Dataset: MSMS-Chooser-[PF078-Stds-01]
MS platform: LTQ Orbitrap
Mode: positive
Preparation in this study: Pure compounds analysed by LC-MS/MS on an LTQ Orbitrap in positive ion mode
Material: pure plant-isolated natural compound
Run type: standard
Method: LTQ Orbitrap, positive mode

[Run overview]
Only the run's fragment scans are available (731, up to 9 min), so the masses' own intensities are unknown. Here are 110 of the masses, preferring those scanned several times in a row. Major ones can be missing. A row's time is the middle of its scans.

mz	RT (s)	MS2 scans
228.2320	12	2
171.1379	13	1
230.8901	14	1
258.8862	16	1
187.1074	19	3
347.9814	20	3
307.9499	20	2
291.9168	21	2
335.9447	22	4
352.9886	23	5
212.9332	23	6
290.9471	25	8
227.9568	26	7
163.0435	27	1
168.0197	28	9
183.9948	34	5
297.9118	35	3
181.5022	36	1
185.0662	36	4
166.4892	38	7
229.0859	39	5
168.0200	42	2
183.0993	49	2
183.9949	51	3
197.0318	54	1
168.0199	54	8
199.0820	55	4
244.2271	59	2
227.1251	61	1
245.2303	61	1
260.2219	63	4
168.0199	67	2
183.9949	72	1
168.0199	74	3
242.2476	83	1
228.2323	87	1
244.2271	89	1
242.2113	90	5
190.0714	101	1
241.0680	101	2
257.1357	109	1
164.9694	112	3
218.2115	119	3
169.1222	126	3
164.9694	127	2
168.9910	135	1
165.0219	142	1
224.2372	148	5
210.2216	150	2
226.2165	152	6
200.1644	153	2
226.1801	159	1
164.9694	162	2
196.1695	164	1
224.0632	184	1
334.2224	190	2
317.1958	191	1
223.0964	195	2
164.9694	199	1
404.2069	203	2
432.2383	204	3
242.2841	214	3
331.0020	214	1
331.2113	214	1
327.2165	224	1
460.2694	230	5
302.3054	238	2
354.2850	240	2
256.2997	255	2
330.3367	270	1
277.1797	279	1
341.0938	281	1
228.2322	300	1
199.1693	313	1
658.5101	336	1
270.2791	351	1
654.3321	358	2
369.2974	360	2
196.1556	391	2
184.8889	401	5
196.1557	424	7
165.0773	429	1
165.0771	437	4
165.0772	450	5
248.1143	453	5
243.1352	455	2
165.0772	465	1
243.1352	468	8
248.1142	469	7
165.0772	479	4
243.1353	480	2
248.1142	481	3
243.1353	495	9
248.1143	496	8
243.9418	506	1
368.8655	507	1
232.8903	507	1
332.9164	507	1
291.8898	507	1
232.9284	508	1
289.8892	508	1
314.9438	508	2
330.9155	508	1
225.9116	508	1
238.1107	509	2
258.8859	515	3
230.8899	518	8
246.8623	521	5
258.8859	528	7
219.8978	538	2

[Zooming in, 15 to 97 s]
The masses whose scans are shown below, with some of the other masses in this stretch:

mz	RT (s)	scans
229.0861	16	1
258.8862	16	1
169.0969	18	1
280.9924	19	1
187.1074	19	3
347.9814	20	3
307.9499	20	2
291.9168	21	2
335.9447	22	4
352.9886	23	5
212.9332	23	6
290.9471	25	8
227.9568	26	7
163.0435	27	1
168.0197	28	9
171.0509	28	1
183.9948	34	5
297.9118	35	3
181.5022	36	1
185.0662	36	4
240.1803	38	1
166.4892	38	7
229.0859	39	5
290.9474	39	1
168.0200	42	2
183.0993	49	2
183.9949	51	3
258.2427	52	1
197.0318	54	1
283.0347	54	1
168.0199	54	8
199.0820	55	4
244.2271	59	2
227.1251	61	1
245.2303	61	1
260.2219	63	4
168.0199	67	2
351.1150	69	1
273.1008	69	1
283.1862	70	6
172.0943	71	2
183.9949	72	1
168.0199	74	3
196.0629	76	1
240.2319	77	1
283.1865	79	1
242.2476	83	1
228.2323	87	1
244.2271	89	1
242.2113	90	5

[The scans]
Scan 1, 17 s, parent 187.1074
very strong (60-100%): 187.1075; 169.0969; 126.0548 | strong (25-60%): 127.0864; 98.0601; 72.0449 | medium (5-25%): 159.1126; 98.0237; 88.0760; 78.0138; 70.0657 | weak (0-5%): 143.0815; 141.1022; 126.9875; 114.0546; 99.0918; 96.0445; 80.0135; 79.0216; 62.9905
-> Likely formula C8H14N2O3 ([M+H]+, ion C8H15N2O3+). Estimated probability 0.98.
Peak formulas, by exact mass: 70.0657 = C4H8N+; 72.0449 = C3H6NO+; 88.0760 = C4H10NO+; 98.0237 = C4H4NO2+; 98.0601 = C5H8NO+; 126.0548 = C6H8NO2+; 127.0864 = C6H11N2O+; 159.1126 = C7H15N2O2+; 169.0969 = C8H13N2O2+; 187.1075 = precursor

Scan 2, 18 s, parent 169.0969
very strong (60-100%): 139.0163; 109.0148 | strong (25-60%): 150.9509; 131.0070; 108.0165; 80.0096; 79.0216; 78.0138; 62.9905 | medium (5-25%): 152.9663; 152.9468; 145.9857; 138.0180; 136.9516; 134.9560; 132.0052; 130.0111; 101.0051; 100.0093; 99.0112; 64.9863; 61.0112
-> Ion formula probably C8H13N2O2+. Much of the strong signal is not assigned to this ion.

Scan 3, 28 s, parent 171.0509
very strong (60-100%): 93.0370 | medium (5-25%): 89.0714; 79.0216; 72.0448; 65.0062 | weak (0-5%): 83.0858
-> Low-mass fragments fit 72.0448 C3H6NO+.

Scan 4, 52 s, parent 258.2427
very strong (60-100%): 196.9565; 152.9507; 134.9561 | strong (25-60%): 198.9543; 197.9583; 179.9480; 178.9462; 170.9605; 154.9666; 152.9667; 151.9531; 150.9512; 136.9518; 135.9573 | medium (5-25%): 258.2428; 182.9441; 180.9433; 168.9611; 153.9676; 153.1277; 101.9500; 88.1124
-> Ion formula probably C15H32NO2+. Much of the strong signal is not assigned to this ion.

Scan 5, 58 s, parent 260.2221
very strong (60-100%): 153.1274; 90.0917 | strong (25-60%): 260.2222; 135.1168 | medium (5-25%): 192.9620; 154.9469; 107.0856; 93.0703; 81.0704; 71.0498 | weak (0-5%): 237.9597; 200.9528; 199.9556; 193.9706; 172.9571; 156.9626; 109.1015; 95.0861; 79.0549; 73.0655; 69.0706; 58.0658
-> Likely formula C14H29NO3 ([M+H]+, ion C14H30NO3+). Estimated probability 0.85.
Peak formulas, by exact mass: 71.0498 = C4H7O+; 81.0704 = C6H9+; 90.0917 = C4H12NO+; 93.0703 = C7H9+; 107.0856 = C8H11+; 135.1168 = C10H15+; 260.2222 = precursor

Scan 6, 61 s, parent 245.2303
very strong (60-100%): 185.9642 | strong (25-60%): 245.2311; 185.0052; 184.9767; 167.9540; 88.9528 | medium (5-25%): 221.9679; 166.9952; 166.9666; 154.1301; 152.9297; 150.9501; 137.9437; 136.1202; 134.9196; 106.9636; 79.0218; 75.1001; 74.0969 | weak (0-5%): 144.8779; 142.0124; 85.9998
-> Composition C14H30NO2+; not identified further. The selected precursor is its M+1 isotope peak.

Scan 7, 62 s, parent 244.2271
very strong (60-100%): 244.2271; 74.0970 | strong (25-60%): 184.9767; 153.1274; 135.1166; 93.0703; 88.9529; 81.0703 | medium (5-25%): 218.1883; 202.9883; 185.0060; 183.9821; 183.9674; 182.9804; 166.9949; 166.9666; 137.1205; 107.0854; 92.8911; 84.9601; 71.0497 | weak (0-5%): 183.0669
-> Composition C14H30NO2+; not identified further.

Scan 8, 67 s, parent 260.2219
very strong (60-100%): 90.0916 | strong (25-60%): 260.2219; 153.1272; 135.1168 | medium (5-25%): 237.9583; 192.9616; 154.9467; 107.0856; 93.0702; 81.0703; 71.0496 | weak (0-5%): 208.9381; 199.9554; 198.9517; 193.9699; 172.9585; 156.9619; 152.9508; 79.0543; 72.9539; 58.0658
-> Likely formula C14H29NO3 ([M+H]+, ion C14H30NO3+). Estimated probability 0.85.
Peak formulas, by exact mass: 58.0658 = C3H8N+; 71.0496 = C4H7O+; 81.0703 = C6H9+; 90.0916 = C4H12NO+; 93.0702 = C7H9+; 107.0856 = C8H11+; 135.1168 = C10H15+; 260.2219 = precursor

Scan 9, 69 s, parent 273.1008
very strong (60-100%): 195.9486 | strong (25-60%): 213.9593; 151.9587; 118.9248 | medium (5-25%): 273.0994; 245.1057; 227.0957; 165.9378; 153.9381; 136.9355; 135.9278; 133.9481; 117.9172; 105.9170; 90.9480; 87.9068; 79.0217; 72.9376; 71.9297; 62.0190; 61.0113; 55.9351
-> Precursor loses CO to 245.1057, CH2O2 to 227.0957.

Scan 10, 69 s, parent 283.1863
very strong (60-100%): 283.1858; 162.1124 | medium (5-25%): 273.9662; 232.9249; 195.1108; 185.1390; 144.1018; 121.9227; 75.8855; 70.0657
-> [M+H]+ of C11H26N2O6, probably Bis-tris propane, OCC(CO)(CO)NCCCNC(CO)(CO)CO. Estimated probability 0.71. Likely class: Organonitrogen compounds.
Ranked candidates for C11H26N2O6 [M+H]+: Bis-tris propane, OCC(CO)(CO)NCCCNC(CO)(CO)CO: 71%; not listed: 29%
Peak formulas, by exact mass: 70.0657 = C4H8N+; 144.1018 = C7H14NO2+; 162.1124 = C7H16NO3+ (piece *CCCNC(CO)(CO)CO); 283.1858 = precursor

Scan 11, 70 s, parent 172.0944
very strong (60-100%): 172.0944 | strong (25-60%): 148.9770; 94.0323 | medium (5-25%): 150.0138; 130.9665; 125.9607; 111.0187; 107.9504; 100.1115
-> Low-mass fragments fit 100.1115 C6H14N+.

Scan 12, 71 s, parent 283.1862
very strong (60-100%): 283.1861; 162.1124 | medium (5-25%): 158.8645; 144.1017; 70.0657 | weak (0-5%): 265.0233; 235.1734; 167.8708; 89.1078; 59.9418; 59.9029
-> [M+H]+ of C11H26N2O6, probably Bis-tris propane, OCC(CO)(CO)NCCCNC(CO)(CO)CO. Estimated probability 0.71. Likely class: Organonitrogen compounds.
Ranked candidates for C11H26N2O6 [M+H]+: Bis-tris propane, OCC(CO)(CO)NCCCNC(CO)(CO)CO: 71%; not listed: 29%
Peak formulas, by exact mass: 70.0657 = C4H8N+; 89.1078 = C4H13N2+; 144.1017 = C7H14NO2+; 162.1124 = C7H16NO3+ (piece *CCCNC(CO)(CO)CO); 283.1861 = precursor

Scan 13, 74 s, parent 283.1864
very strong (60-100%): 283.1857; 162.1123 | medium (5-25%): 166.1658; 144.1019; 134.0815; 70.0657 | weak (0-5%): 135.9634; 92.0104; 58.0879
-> [M+H]+ of C11H26N2O6, probably Bis-tris propane, OCC(CO)(CO)NCCCNC(CO)(CO)CO. Estimated probability 0.72. Likely class: Organonitrogen compounds.
Ranked candidates for C11H26N2O6 [M+H]+: Bis-tris propane, OCC(CO)(CO)NCCCNC(CO)(CO)CO: 72%; not listed: 28%
Peak formulas, by exact mass: 70.0657 = C4H8N+; 134.0815 = C5H12NO3+ (piece *CNC(CO)(CO)CO); 144.1019 = C7H14NO2+; 162.1123 = C7H16NO3+ (piece *CCCNC(CO)(CO)CO); 283.1857 = precursor

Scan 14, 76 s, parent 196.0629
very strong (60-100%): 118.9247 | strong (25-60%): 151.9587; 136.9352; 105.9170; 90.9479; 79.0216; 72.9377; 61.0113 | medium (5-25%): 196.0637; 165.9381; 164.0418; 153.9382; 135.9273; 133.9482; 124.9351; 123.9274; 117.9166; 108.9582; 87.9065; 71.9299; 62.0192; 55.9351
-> Ion formula probably C6H14NO4S+. The call may need more than this one scan. Much of the strong signal is not assigned to this ion.

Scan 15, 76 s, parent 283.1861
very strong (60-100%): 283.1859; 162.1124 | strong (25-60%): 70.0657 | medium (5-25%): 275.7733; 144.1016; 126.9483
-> [M+H]+ of C11H26N2O6, probably Bis-tris propane, OCC(CO)(CO)NCCCNC(CO)(CO)CO. Estimated probability 0.73. Likely class: Organonitrogen compounds.
Ranked candidates for C11H26N2O6 [M+H]+: Bis-tris propane, OCC(CO)(CO)NCCCNC(CO)(CO)CO: 73%; not listed: 27%
Peak formulas, by exact mass: 70.0657 = C4H8N+; 144.1016 = C7H14NO2+; 162.1124 = C7H16NO3+ (piece *CCCNC(CO)(CO)CO); 283.1859 = precursor

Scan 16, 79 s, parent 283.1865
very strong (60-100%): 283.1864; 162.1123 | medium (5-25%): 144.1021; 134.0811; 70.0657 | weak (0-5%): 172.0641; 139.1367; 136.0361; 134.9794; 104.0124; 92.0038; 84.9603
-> [M+H]+ of C11H26N2O6, probably Bis-tris propane, OCC(CO)(CO)NCCCNC(CO)(CO)CO. Estimated probability 0.71. Likely class: Organonitrogen compounds.
Ranked candidates for C11H26N2O6 [M+H]+: Bis-tris propane, OCC(CO)(CO)NCCCNC(CO)(CO)CO: 71%; not listed: 29%
Peak formulas, by exact mass: 70.0657 = C4H8N+; 134.0811 = C5H12NO3+ (piece *CNC(CO)(CO)CO); 144.1021 = C7H14NO2+; 162.1123 = C7H16NO3+ (piece *CCCNC(CO)(CO)CO); 283.1864 = precursor

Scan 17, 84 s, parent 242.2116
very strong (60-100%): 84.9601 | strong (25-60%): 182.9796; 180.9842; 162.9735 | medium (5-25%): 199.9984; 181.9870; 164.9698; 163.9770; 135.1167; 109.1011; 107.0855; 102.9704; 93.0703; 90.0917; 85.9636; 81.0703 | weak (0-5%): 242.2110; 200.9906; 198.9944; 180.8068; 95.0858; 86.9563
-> Low-mass fragments fit 109.1011 C8H13+, 90.0917 C4H12NO+, 81.0703 C6H9+.

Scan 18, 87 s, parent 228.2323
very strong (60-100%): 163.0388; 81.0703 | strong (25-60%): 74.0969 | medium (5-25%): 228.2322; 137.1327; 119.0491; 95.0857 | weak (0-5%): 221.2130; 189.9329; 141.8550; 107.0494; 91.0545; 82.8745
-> Ion formula probably C14H30NO+. The call may need more than this one scan.

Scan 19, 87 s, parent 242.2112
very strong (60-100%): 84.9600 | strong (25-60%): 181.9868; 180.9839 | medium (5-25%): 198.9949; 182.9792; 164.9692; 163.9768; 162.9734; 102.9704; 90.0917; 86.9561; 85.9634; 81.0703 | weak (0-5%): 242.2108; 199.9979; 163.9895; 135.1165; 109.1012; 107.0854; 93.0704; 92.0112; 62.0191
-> Low-mass fragments fit 90.0917 C4H12NO+, 81.0703 C6H9+.

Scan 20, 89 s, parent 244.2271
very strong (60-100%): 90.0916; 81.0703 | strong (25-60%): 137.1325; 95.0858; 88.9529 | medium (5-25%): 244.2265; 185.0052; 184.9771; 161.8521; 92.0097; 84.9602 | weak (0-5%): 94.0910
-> Composition C14H30NO2+; not identified further. Estimated probability 0.97.
Peak formulas, by exact mass: 81.0703 = C6H9+; 90.0916 = C4H12NO+; 95.0858 = C7H11+; 244.2265 = precursor

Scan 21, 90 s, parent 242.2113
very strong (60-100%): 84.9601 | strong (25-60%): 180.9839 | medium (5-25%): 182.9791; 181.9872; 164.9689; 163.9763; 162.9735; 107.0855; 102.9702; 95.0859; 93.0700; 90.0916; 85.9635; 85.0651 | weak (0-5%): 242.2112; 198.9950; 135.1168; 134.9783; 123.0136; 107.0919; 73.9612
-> Low-mass fragments fit 95.0859 C7H11+, 90.0916 C4H12NO+, 85.0651 C5H9O+.

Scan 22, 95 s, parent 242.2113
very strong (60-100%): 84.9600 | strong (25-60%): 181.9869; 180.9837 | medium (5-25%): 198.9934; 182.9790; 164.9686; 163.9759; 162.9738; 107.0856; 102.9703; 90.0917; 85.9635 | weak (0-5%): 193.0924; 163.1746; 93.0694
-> Ion formula probably C14H28NO2+. Another ion of the same compound would help confirm this. Much of the strong signal is not assigned to this ion.

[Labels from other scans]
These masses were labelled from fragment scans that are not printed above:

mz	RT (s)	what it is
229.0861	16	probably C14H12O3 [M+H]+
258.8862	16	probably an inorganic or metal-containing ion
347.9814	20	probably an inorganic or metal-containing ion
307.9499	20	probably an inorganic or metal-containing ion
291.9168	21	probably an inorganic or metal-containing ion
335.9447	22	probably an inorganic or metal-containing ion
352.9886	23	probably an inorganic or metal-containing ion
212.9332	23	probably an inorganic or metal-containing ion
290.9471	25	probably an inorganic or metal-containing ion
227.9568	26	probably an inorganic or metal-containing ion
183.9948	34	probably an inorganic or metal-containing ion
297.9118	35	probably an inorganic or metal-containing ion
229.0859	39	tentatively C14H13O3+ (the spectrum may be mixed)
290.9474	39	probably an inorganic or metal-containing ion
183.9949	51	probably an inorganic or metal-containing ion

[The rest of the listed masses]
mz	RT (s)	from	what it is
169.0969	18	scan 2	tentatively C8H13N2O2+ (the spectrum may be mixed)
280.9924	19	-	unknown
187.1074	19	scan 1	probably C8H14N2O3 [M+H]+
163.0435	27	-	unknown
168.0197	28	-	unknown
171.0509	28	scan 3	unknown
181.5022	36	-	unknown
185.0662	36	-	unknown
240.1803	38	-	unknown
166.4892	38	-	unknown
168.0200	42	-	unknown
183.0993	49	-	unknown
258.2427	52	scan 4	tentatively C15H32NO2+ (the spectrum may be mixed)
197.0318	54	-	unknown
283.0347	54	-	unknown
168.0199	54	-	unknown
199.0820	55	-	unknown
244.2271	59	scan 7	probably C14H30NO2+
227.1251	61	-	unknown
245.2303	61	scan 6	perhaps an isotope peak of C14H30NO2+
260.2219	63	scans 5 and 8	probably C14H29NO3 [M+H]+
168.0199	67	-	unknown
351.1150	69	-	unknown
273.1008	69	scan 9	unknown
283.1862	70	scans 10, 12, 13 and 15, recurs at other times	likely Bis-tris propane, C11H26N2O6 [M+H]+, usually a lab contaminant (perhaps background, or a peak's tail)
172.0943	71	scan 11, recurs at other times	unknown (perhaps background, or a peak's tail)
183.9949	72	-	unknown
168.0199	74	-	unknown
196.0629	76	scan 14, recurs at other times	tentatively C6H14NO4S+ (the spectrum may be mixed) (perhaps background, or a peak's tail)
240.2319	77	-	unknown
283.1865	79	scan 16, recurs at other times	likely Bis-tris propane, C11H26N2O6 [M+H]+, usually a lab contaminant (perhaps background, or a peak's tail)
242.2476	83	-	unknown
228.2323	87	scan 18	tentatively C14H30NO+
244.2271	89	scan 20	C14H30NO2+
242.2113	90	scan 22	tentatively C14H28NO2+ (the spectrum may be mixed)